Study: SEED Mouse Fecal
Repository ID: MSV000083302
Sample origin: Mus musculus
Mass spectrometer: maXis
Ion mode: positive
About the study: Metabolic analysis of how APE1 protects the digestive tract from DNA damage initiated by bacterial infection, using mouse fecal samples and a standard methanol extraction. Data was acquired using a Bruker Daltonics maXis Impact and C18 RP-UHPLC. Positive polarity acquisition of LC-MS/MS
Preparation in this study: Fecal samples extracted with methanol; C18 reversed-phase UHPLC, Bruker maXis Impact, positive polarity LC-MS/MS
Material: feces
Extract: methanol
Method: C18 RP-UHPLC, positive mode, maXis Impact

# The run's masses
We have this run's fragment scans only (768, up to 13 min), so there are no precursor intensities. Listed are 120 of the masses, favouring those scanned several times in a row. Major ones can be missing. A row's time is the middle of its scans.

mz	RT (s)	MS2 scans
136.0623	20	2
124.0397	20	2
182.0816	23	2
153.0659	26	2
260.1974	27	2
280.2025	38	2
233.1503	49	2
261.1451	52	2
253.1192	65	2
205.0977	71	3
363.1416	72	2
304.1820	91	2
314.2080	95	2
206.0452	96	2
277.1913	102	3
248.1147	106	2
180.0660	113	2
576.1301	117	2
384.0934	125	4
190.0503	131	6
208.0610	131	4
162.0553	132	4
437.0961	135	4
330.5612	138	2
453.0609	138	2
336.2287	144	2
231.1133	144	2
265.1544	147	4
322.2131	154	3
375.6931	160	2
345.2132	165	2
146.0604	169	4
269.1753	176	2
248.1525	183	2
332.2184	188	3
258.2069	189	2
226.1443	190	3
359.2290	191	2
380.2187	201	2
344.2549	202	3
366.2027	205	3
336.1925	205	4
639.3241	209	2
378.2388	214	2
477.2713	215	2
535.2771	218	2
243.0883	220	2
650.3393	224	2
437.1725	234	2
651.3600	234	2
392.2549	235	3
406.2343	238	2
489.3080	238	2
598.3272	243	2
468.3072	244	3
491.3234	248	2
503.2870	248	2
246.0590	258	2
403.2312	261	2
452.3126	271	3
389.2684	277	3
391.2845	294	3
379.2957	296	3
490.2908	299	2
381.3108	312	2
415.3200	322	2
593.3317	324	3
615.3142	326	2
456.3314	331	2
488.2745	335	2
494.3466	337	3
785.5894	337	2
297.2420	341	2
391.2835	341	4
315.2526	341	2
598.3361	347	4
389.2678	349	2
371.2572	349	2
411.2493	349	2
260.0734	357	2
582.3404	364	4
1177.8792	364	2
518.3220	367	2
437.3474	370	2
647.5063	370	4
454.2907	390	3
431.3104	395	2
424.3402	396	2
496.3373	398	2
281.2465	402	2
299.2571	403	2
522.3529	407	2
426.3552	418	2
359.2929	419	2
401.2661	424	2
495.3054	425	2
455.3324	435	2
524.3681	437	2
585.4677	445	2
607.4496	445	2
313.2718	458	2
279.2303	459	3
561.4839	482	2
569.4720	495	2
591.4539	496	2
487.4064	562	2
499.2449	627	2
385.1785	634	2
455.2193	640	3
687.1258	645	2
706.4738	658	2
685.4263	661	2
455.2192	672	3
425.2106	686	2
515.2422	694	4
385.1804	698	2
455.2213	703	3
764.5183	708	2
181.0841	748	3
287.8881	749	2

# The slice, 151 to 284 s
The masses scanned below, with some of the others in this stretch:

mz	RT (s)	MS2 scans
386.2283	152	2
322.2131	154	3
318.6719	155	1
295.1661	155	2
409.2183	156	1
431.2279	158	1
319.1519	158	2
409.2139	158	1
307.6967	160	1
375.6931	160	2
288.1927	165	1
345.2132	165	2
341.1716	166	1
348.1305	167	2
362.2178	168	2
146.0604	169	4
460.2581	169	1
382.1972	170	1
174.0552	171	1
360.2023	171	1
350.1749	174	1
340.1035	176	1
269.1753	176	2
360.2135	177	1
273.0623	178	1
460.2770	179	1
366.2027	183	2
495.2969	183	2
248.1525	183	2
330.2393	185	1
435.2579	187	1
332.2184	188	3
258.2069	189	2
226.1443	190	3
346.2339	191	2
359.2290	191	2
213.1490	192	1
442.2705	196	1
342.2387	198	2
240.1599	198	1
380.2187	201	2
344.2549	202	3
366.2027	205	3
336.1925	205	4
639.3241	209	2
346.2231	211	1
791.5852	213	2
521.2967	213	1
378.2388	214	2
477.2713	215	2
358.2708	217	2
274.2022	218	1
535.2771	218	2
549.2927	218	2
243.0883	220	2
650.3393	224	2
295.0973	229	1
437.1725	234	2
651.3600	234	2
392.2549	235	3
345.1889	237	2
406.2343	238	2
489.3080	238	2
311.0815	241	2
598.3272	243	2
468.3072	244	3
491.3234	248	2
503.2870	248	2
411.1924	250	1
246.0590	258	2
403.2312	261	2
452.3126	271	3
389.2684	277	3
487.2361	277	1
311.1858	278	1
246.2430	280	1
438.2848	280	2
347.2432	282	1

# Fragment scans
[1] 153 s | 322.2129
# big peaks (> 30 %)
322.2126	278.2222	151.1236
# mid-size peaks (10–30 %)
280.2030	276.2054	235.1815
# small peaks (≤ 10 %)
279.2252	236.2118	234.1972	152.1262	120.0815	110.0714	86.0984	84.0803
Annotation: Best ion formula, uncertain: C17H28N3O3+.
Ranked candidates for C17H27N3O3 [M+H]+:
- 0.16 CC(=O)NC(CCCCNCCCCc1cccnc1)C(=O)O (in silico)
- 0.84 other
Peak formulas, by exact mass:
- 84.0803 C5H10N+
- 110.0714 C5H8N3+
- 120.0815 C8H10N+
- 151.1236 C9H15N2+
- 234.1972 C14H24N3+ (C3H4O3 lost)
- 235.1815 C14H23N2O+ (C3H5NO2 lost)
- 236.2118 C14H26N3+ (C3H2O3 lost)
- 276.2054 C16H26N3O+ (CH2O2 lost)
- 278.2222 C16H28N3O+ (CO2 lost)
- 280.2030 C15H26N3O2+ (C2H2O lost)
- 322.2126 precursor

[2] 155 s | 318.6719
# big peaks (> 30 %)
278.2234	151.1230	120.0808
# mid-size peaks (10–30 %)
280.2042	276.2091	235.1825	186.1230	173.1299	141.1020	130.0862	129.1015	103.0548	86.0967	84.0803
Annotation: By mass alone: 86.0967 C5H12N+, 84.0803 C5H10N+. Commonly read as 86.0967 (leucine or isoleucine immonium), 84.0803 (lysine or pipecolate immonium), though other structures fit.

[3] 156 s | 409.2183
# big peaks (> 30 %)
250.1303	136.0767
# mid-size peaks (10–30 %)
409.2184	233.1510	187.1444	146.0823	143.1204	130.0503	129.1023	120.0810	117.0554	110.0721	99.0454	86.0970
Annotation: C17H33N2O9+; most likely C17H32N2O9 as [M+H]+. No structure assigned. A better scan would help confirm this.
Peak formulas, by exact mass:
- 86.0970 C5H12N+
- 99.0454 C5H7O2+
- 117.0554 C5H9O3+
- 120.0810 C8H10N+
- 129.1023 C6H13N2O+
- 130.0503 C5H8NO3+
- 136.0767 C8H10NO+
- 146.0823 C6H12NO3+
- 187.1444 C9H19N2O2+
- 250.1303 C10H20NO6+
- 409.2184 precursor

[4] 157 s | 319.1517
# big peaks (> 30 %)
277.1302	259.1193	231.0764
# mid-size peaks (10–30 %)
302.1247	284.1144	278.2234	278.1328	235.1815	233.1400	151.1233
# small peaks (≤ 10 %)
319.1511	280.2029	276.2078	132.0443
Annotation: Best ion formula, uncertain: C14H19N6O3+. A better scan would help confirm this.
Peak formulas, by exact mass:
- 132.0443 C8H6NO+
- 151.1233 C9H15N2+
- 231.0764 C12H11N2O3+ (C2H8N4 lost)
- 233.1400 C12H17N4O+ (C2H2N2O2 lost)
- 259.1193 C13H15N4O2+ (CH4N2O lost)
- 277.1302 C13H17N4O3+ (CH2N2 lost)
- 284.1144 C14H14N5O2+ (H2O + NH3 lost)
- 302.1247 C14H16N5O3+ (NH3 lost)
- 319.1511 precursor

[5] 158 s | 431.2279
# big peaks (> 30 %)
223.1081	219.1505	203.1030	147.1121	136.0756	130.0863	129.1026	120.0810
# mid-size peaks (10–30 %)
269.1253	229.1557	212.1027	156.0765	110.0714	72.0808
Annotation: By mass alone: 72.0808 C4H10N+. Ranked ion formulas (unconfirmed): C22H31N4O5+ 0.10.

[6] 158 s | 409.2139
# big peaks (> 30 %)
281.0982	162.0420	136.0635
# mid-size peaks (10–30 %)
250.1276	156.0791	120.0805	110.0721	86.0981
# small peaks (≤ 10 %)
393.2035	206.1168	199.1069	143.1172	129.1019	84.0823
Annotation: C17H33N2O9+; most likely C17H32N2O9 as [M+H]+. No structure assigned. A better scan would help confirm this.
Peak formulas, by exact mass:
- 84.0823 C5H10N+
- 86.0981 C5H12N+
- 120.0805 C8H10N+
- 129.1019 C6H13N2O+
- 143.1172 C7H15N2O+
- 156.0791 C11H10N+
- 199.1069 C9H15N2O3+
- 206.1168 C12H16NO2+
- 250.1276 C10H20NO6+
- 281.0982 C9H17N2O8+

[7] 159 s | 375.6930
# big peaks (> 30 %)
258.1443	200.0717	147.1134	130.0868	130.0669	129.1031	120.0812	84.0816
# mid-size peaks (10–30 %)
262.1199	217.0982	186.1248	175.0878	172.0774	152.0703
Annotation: By mass alone: 84.0816 C5H10N+. Commonly read as 84.0816 (lysine or pipecolate immonium), though other structures fit.

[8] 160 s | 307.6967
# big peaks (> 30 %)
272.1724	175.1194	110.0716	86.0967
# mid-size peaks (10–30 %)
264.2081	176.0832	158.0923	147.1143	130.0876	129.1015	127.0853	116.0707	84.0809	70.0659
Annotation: By mass alone: 86.0967 C5H12N+, 84.0809 C5H10N+, 70.0659 C4H8N+. Commonly read as 86.0967 (leucine or isoleucine immonium), 84.0809 (lysine or pipecolate immonium), 70.0659 (proline immonium), though other structures fit.

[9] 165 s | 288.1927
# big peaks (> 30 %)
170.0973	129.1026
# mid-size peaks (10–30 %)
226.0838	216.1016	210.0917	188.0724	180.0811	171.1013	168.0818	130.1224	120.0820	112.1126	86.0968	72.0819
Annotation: C13H26N3O4+; most likely C13H25N3O4 as [M+H]+. No structure assigned.
Peak formulas, by exact mass:
- 72.0819 C4H10N+
- 86.0968 C5H12N+
- 112.1126 C7H14N+
- 120.0820 C8H10N+
- 129.1026 C6H13N2O+
- 130.1224 C7H16NO+
- 170.0973 C12H12N+

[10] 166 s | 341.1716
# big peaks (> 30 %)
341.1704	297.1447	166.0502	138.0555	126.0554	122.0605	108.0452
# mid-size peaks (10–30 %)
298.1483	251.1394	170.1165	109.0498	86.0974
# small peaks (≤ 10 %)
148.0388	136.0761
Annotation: Reads as metal adduct ion.

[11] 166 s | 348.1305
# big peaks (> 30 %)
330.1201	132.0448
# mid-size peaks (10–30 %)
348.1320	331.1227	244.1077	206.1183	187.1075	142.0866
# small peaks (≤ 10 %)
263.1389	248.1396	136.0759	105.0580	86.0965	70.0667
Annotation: Mass differences fit H2O to 330.1201. By mass alone: 86.0965 C5H12N+, 70.0667 C4H8N+.

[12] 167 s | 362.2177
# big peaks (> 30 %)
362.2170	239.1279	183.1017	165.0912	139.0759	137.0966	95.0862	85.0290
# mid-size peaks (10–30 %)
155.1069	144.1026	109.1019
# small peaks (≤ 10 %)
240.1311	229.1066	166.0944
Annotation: Tentatively the lipid CAR 10:1;O3 (C17H31NO7, [M+H]+).
Peak formulas, by exact mass:
- 85.0290 C4H5O2+
- 95.0862 C7H11+
- 109.1019 C8H13+
- 137.0966 C9H13O+
- 139.0759 C8H11O2+
- 144.1026 C7H14NO2+
- 155.1069 C9H15O2+
- 165.0912 C10H13O2+
- 183.1017 C10H15O3+
- 229.1066 C11H17O5+
- 362.2170 precursor

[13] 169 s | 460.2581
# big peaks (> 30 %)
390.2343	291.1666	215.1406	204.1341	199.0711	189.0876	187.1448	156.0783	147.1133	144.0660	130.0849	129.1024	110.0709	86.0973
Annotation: By mass alone: 86.0973 C5H12N+. Commonly read as 86.0973 (leucine or isoleucine immonium), though other structures fit.

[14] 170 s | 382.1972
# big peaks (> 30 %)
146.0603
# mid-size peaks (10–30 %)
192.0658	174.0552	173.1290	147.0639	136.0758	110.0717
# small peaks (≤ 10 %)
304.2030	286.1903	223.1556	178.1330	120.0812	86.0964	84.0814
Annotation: C18H28N3O6+; most likely C18H27N3O6 as [M+H]+. No structure assigned. A better scan would help confirm this.
Peak formulas, by exact mass:
- 84.0814 C5H10N+
- 86.0964 C5H12N+
- 110.0717 C5H8N3+
- 120.0812 C8H10N+
- 136.0758 C8H10NO+
- 146.0603 C9H8NO+
- 173.1290 C8H17N2O2+
- 174.0552 C10H8NO2+
- 178.1330 C10H16N3+
- 192.0658 C10H10NO3+
- 223.1556 C10H23O5+
- 286.1903 C17H24N3O+ (CH4O5 lost)
- 304.2030 C17H26N3O2+ (CH2O4 lost)

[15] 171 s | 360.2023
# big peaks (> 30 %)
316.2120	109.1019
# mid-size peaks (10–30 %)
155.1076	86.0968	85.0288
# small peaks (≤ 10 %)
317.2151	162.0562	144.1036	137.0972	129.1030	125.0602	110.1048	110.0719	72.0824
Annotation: Mass differences fit CO2 to 316.2120. By mass alone: 144.1036 C7H14NO2+, 109.1019 C8H13+, 86.0968 C5H12N+, 72.0824 C4H10N+.

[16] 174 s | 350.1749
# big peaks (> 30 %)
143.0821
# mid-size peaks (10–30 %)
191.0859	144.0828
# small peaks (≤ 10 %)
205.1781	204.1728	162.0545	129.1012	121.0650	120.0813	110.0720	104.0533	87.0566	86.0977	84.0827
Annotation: Tentatively Ser-Met-Leu, CSCCC(NC(=O)C(N)CO)C(=O)NC(CC(C)C)C(=O)O or a related isomer (C14H27N3O5S, [M+H]+).
Ranked candidates for C14H27N3O5S [M+H]+:
- 0.10 Ser-Met-Leu, CSCCC(NC(=O)C(N)CO)C(=O)NC(CC(C)C)C(=O)O
- 0.05 Ser-Met-Ile, CCC(C)C(NC(=O)C(CCSC)NC(=O)C(N)CO)C(=O)O
- 0.85 other
Peak formulas, by exact mass:
- 86.0977 C5H12N+
- 87.0566 C3H7N2O+
- 104.0533 C4H10NS+
- 110.0720 C5H8N3+
- 120.0813 C8H10N+
- 121.0650 C8H9O+
- 129.1012 C6H13N2O+
- 143.0821 C6H11N2O2+
- 162.0545 C9H8NO2+
- 191.0859 C7H15N2O2S+

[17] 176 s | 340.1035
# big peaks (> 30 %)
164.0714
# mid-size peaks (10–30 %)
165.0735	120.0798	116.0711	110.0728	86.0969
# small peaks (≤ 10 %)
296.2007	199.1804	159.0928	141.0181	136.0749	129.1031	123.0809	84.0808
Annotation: C15H18NO8+; most likely C15H17NO8 as [M+H]+. No structure assigned. Class: Organooxygen compounds.
Peak formulas, by exact mass:
- 84.0808 C5H10N+
- 86.0969 C5H12N+
- 116.0711 C5H10NO2+
- 120.0798 C8H10N+
- 123.0809 C8H11O+
- 136.0749 C8H10NO+
- 141.0181 C6H5O4+
- 164.0714 C9H10NO2+

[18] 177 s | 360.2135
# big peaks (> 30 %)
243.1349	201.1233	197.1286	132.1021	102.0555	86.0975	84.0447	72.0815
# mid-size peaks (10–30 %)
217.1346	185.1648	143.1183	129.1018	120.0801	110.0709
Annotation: C16H30N3O6+; most likely C16H29N3O6 as [M+H]+. No structure assigned.
Ranked candidates for C16H29N3O6 [M+H]+:
- 0.11 Val-Glu-Leu, CC(C)CC(NC(=O)C(CCC(=O)O)NC(=O)C(N)C(C)C)C(=O)O
- 0.06 Glu-Leu-Val, CC(C)CC(NC(=O)C(N)CCC(=O)O)C(=O)NC(C(=O)O)C(C)C
- 0.06 Val-Glu-Ile, CCC(C)C(NC(=O)C(CCC(=O)O)NC(=O)C(N)C(C)C)C(=O)O
- 0.04 Glu-Val-Leu, CC(C)CC(NC(=O)C(NC(=O)C(N)CCC(=O)O)C(C)C)C(=O)O
- 0.03 Glu-Ile-Val, CCC(C)C(NC(=O)C(N)CCC(=O)O)C(=O)NC(C(=O)O)C(C)C
- 0.70 other
Peak formulas, by exact mass:
- 72.0815 C4H10N+
- 84.0447 C4H6NO+
- 86.0975 C5H12N+
- 102.0555 C4H8NO2+
- 110.0709 C5H8N3+
- 120.0801 C8H10N+
- 129.1018 C6H13N2O+
- 132.1021 C6H14NO2+
- 143.1183 C7H15N2O+
- 185.1648 C10H21N2O+
- 197.1286 C10H17N2O2+
- 201.1233 C9H17N2O3+
- 217.1346 C13H17N2O+
- 243.1349 C11H19N2O4+

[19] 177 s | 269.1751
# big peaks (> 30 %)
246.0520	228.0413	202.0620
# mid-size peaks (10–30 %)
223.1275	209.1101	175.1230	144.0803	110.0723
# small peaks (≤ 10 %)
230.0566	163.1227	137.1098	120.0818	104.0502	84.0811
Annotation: Ion formula C15H25O4+; adduct and structure open. A better scan would help confirm this. Some main peaks are unassigned, so the spectrum may be mixed.

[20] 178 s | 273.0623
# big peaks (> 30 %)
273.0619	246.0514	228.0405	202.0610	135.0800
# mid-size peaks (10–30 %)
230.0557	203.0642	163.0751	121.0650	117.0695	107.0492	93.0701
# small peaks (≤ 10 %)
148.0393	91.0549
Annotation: C12H9N4O4+; most likely C12H8N4O4 as [M+H]+. No structure assigned.
Ranked candidates for C12H8N4O4 [M+H]+:
- 0.16 4-(2,6-dioxo-3,7-dihydropurin-8-yl)benzoic acid, O=C(O)c1ccc(-c2nc3[nH]c(=O)[nH]c(=O)c3[nH]2)cc1
- 0.15 10-methyl-2,4-dioxobenzo[g]pteridine-7-carboxylic acid, Cn1c2nc(=O)[nH]c(=O)c-2nc2cc(C(=O)O)ccc21
- 0.07 7-methyl-2,4-dioxo-1H-benzo[g]pteridine-8-carboxylic acid, Cc1cc2nc3c(=O)[nH]c(=O)[nH]c3nc2cc1C(=O)O
- 0.62 other
Peak formulas, by exact mass:
- 117.0695 C9H9+
- 148.0393 C8H6NO2+
- 202.0610 C10H8N3O2+ (C2HNO2 lost)
- 228.0405 C11H6N3O3+ (CH3NO lost)
- 230.0557 C11H8N3O3+ (HNCO lost)
- 246.0514 C11H8N3O4+ (HCN lost)
- 273.0619 precursor

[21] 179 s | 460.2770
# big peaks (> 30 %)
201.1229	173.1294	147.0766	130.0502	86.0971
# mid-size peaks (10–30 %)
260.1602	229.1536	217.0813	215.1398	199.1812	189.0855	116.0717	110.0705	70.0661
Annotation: C20H38N5O7+; most likely C20H37N5O7 as [M+H]+. No structure assigned.
Peak formulas, by exact mass:
- 70.0661 C4H8N+
- 86.0971 C5H12N+
- 110.0705 C5H8N3+
- 116.0717 C5H10NO2+
- 130.0502 C5H8NO3+
- 147.0766 C5H11N2O3+
- 173.1294 C8H17N2O2+
- 199.1812 C11H23N2O+
- 201.1229 C9H17N2O3+
- 215.1398 C10H19N2O3+
- 217.0813 C8H13N2O5+
- 229.1536 C11H21N2O3+
- 260.1602 C11H22N3O4+

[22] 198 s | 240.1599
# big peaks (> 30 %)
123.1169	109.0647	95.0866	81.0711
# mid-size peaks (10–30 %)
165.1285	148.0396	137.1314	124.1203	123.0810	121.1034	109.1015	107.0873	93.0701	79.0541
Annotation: Ion formula C13H22NO3+; adduct and structure open.
Peak formulas, by exact mass:
- 79.0541 C6H7+
- 81.0711 C6H9+
- 93.0701 C7H9+
- 95.0866 C7H11+
- 107.0873 C8H11+
- 109.0647 C7H9O+
- 109.1015 C8H13+
- 123.0810 C8H11O+
- 123.1169 C9H15+
- 137.1314 C10H17+
- 165.1285 C11H17O+ (C2H5NO2 lost)

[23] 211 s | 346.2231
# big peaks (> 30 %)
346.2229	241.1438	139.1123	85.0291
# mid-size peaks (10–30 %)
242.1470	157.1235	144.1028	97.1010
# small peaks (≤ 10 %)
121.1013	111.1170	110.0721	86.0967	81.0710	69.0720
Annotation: CAR 10:1;O2, C17H31NO6, [M+H]+; acylcarnitine by its class-specific fragments.
Peak formulas, by exact mass:
- 85.0291 C4H5O2+
- 97.1010 C7H13+
- 111.1170 C8H15+
- 121.1013 C9H13+
- 139.1123 C9H15O+
- 144.1028 C7H14NO2+
- 157.1235 C9H17O2+
- 241.1438 C13H21O4+
- 346.2229 precursor

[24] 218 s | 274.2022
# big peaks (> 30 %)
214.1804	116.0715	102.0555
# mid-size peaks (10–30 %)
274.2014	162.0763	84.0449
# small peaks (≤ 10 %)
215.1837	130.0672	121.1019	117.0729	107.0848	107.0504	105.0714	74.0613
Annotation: C14H28NO4+; most likely C14H27NO4 as [M+H]+. No structure assigned.
Ranked candidates for C14H27NO4 [M+H]+:
- 0.36 3-[2-carboxyethyl(octyl)amino]propanoic acid, CCCCCCCCN(CCC(=O)O)CCC(=O)O
- 0.18 3-[2-carboxyethyl(2-ethylhexyl)amino]propanoic acid, CCCCC(CC)CN(CCC(=O)O)CCC(=O)O
- 0.46 other
Peak formulas, by exact mass:
- 74.0613 C3H8NO+
- 84.0449 C4H6NO+
- 102.0555 C4H8NO2+
- 105.0714 C8H9+
- 107.0504 C7H7O+
- 116.0715 C5H10NO2+
- 121.1019 C9H13+
- 162.0763 C6H12NO4+
- 214.1804 C12H24NO2+ (C2H4O2 lost)
- 274.2014 precursor

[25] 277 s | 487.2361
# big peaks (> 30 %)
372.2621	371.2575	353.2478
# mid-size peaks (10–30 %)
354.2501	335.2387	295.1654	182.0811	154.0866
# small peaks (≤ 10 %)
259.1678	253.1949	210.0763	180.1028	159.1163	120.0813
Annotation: Best ion formula, uncertain: C24H39O8S+.
Ranked candidates for C24H38O8S [M+H]+:
- 0.34 CC(CCC(=O)O)C1CCC2C3C(OS(=O)(=O)O)CC4CC(=O)CCC4(C)C3CC(O)C12C
- 0.03 CC(CCC(=O)O)C1CCC2C3C(O)C=C4CC(OS(=O)(=O)O)CCC4(C)C3CC(O)C12C (in silico)
- 0.63 other
Peak formulas, by exact mass:
- 159.1163 C12H15+
- 253.1949 C19H25+
- 259.1678 C17H23O2+
- 335.2387 C21H35OS+
- 353.2478 C21H37O2S+
- 371.2575 C21H39O3S+

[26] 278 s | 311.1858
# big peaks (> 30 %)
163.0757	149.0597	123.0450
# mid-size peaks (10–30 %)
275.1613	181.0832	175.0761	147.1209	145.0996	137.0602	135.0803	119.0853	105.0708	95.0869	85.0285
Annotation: Best ion formula, uncertain: C17H27O5+.
Peak formulas, by exact mass:
- 85.0285 C4H5O2+
- 95.0869 C7H11+
- 105.0708 C8H9+
- 119.0853 C9H11+
- 123.0450 C7H7O2+
- 135.0803 C9H11O+
- 137.0602 C8H9O2+
- 145.0996 C11H13+
- 149.0597 C9H9O2+
- 163.0757 C10H11O2+
- 275.1613 C17H23O3+ (2 H2O lost)

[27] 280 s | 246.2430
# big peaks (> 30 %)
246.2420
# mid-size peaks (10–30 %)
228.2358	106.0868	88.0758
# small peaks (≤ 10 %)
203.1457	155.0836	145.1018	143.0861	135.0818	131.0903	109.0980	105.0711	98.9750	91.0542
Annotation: Ion formula C14H32NO2+; adduct and structure open.

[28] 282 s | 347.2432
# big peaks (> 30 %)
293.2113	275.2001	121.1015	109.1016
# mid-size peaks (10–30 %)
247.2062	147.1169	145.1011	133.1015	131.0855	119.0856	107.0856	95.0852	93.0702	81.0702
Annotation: C18H35O6+; most likely C18H34O6 as [M+H]+. No structure assigned.
Peak formulas, by exact mass:
- 81.0702 C6H9+
- 93.0702 C7H9+
- 95.0852 C7H11+
- 107.0856 C8H11+
- 109.1016 C8H13+
- 119.0856 C9H11+
- 121.1015 C9H13+
- 131.0855 C10H11+
- 133.1015 C10H13+
- 145.1011 C11H13+
- 147.1169 C11H15+
- 247.2062 C17H27O+
- 275.2001 C18H27O2+
- 293.2113 C18H29O3+ (3 H2O lost)

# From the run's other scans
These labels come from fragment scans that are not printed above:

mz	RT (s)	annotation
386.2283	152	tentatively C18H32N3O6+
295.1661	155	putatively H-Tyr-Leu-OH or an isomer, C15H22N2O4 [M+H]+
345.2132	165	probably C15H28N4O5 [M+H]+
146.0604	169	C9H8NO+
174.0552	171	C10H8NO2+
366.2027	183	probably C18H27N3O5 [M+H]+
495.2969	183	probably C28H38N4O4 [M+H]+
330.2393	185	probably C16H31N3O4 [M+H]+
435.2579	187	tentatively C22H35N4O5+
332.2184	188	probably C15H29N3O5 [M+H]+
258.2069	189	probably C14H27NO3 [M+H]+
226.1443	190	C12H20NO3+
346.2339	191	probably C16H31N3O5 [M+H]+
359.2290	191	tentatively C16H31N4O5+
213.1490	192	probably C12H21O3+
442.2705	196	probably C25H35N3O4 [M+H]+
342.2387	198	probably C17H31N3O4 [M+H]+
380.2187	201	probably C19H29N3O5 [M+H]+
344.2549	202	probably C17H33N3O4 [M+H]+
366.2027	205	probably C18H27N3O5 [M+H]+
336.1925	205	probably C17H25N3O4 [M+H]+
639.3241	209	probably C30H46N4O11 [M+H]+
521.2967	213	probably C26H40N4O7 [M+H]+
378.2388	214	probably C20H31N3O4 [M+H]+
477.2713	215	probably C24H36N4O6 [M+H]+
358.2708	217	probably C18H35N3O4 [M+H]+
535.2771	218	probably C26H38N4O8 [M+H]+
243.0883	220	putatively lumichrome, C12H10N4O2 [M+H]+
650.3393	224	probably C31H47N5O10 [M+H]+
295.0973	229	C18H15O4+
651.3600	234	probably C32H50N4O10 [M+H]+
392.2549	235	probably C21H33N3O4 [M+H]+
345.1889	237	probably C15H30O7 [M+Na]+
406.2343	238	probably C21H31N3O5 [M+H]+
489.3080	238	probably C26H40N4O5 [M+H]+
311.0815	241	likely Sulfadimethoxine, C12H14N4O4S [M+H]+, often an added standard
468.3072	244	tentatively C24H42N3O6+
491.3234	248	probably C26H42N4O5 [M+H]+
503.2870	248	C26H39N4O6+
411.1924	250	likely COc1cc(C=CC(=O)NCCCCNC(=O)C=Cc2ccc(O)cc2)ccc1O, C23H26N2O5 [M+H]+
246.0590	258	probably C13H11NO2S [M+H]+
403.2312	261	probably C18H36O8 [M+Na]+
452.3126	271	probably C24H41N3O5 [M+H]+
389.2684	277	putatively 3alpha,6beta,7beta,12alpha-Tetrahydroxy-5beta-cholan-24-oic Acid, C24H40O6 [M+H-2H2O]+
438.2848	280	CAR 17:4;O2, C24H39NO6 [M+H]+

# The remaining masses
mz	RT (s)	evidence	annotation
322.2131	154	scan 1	tentatively C17H28N3O3+
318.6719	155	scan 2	unassigned
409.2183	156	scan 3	probably C17H32N2O9 [M+H]+
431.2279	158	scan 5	unassigned
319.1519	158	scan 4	tentatively C14H19N6O3+
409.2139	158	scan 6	probably C17H32N2O9 [M+H]+
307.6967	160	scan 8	unassigned
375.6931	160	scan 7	unassigned
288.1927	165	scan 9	probably C13H25N3O4 [M+H]+
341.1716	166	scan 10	probably a metal adduct ion
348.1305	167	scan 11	unassigned
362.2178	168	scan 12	tentatively CAR 10:1;O3, C17H31NO7 [M+H]+
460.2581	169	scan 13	unassigned
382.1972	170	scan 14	probably C18H27N3O6 [M+H]+
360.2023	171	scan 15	unassigned
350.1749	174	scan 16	tentatively Ser-Met-Leu or an isomer, C14H27N3O5S [M+H]+
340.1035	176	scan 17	probably C15H17NO8 [M+H]+
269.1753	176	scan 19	probably C15H25O4+ (the spectrum may be mixed)
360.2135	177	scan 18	probably C16H29N3O6 [M+H]+
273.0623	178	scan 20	probably C12H8N4O4 [M+H]+
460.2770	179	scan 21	probably C20H37N5O7 [M+H]+
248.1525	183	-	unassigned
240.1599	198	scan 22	C13H22NO3+
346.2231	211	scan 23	CAR 10:1;O2, C17H31NO6 [M+H]+
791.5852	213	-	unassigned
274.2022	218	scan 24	probably C14H27NO4 [M+H]+
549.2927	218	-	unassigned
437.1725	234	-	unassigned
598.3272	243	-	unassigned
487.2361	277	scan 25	tentatively C24H39O8S+
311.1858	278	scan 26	tentatively C17H27O5+
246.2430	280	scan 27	probably C14H32NO2+
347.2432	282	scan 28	probably C18H34O6 [M+H]+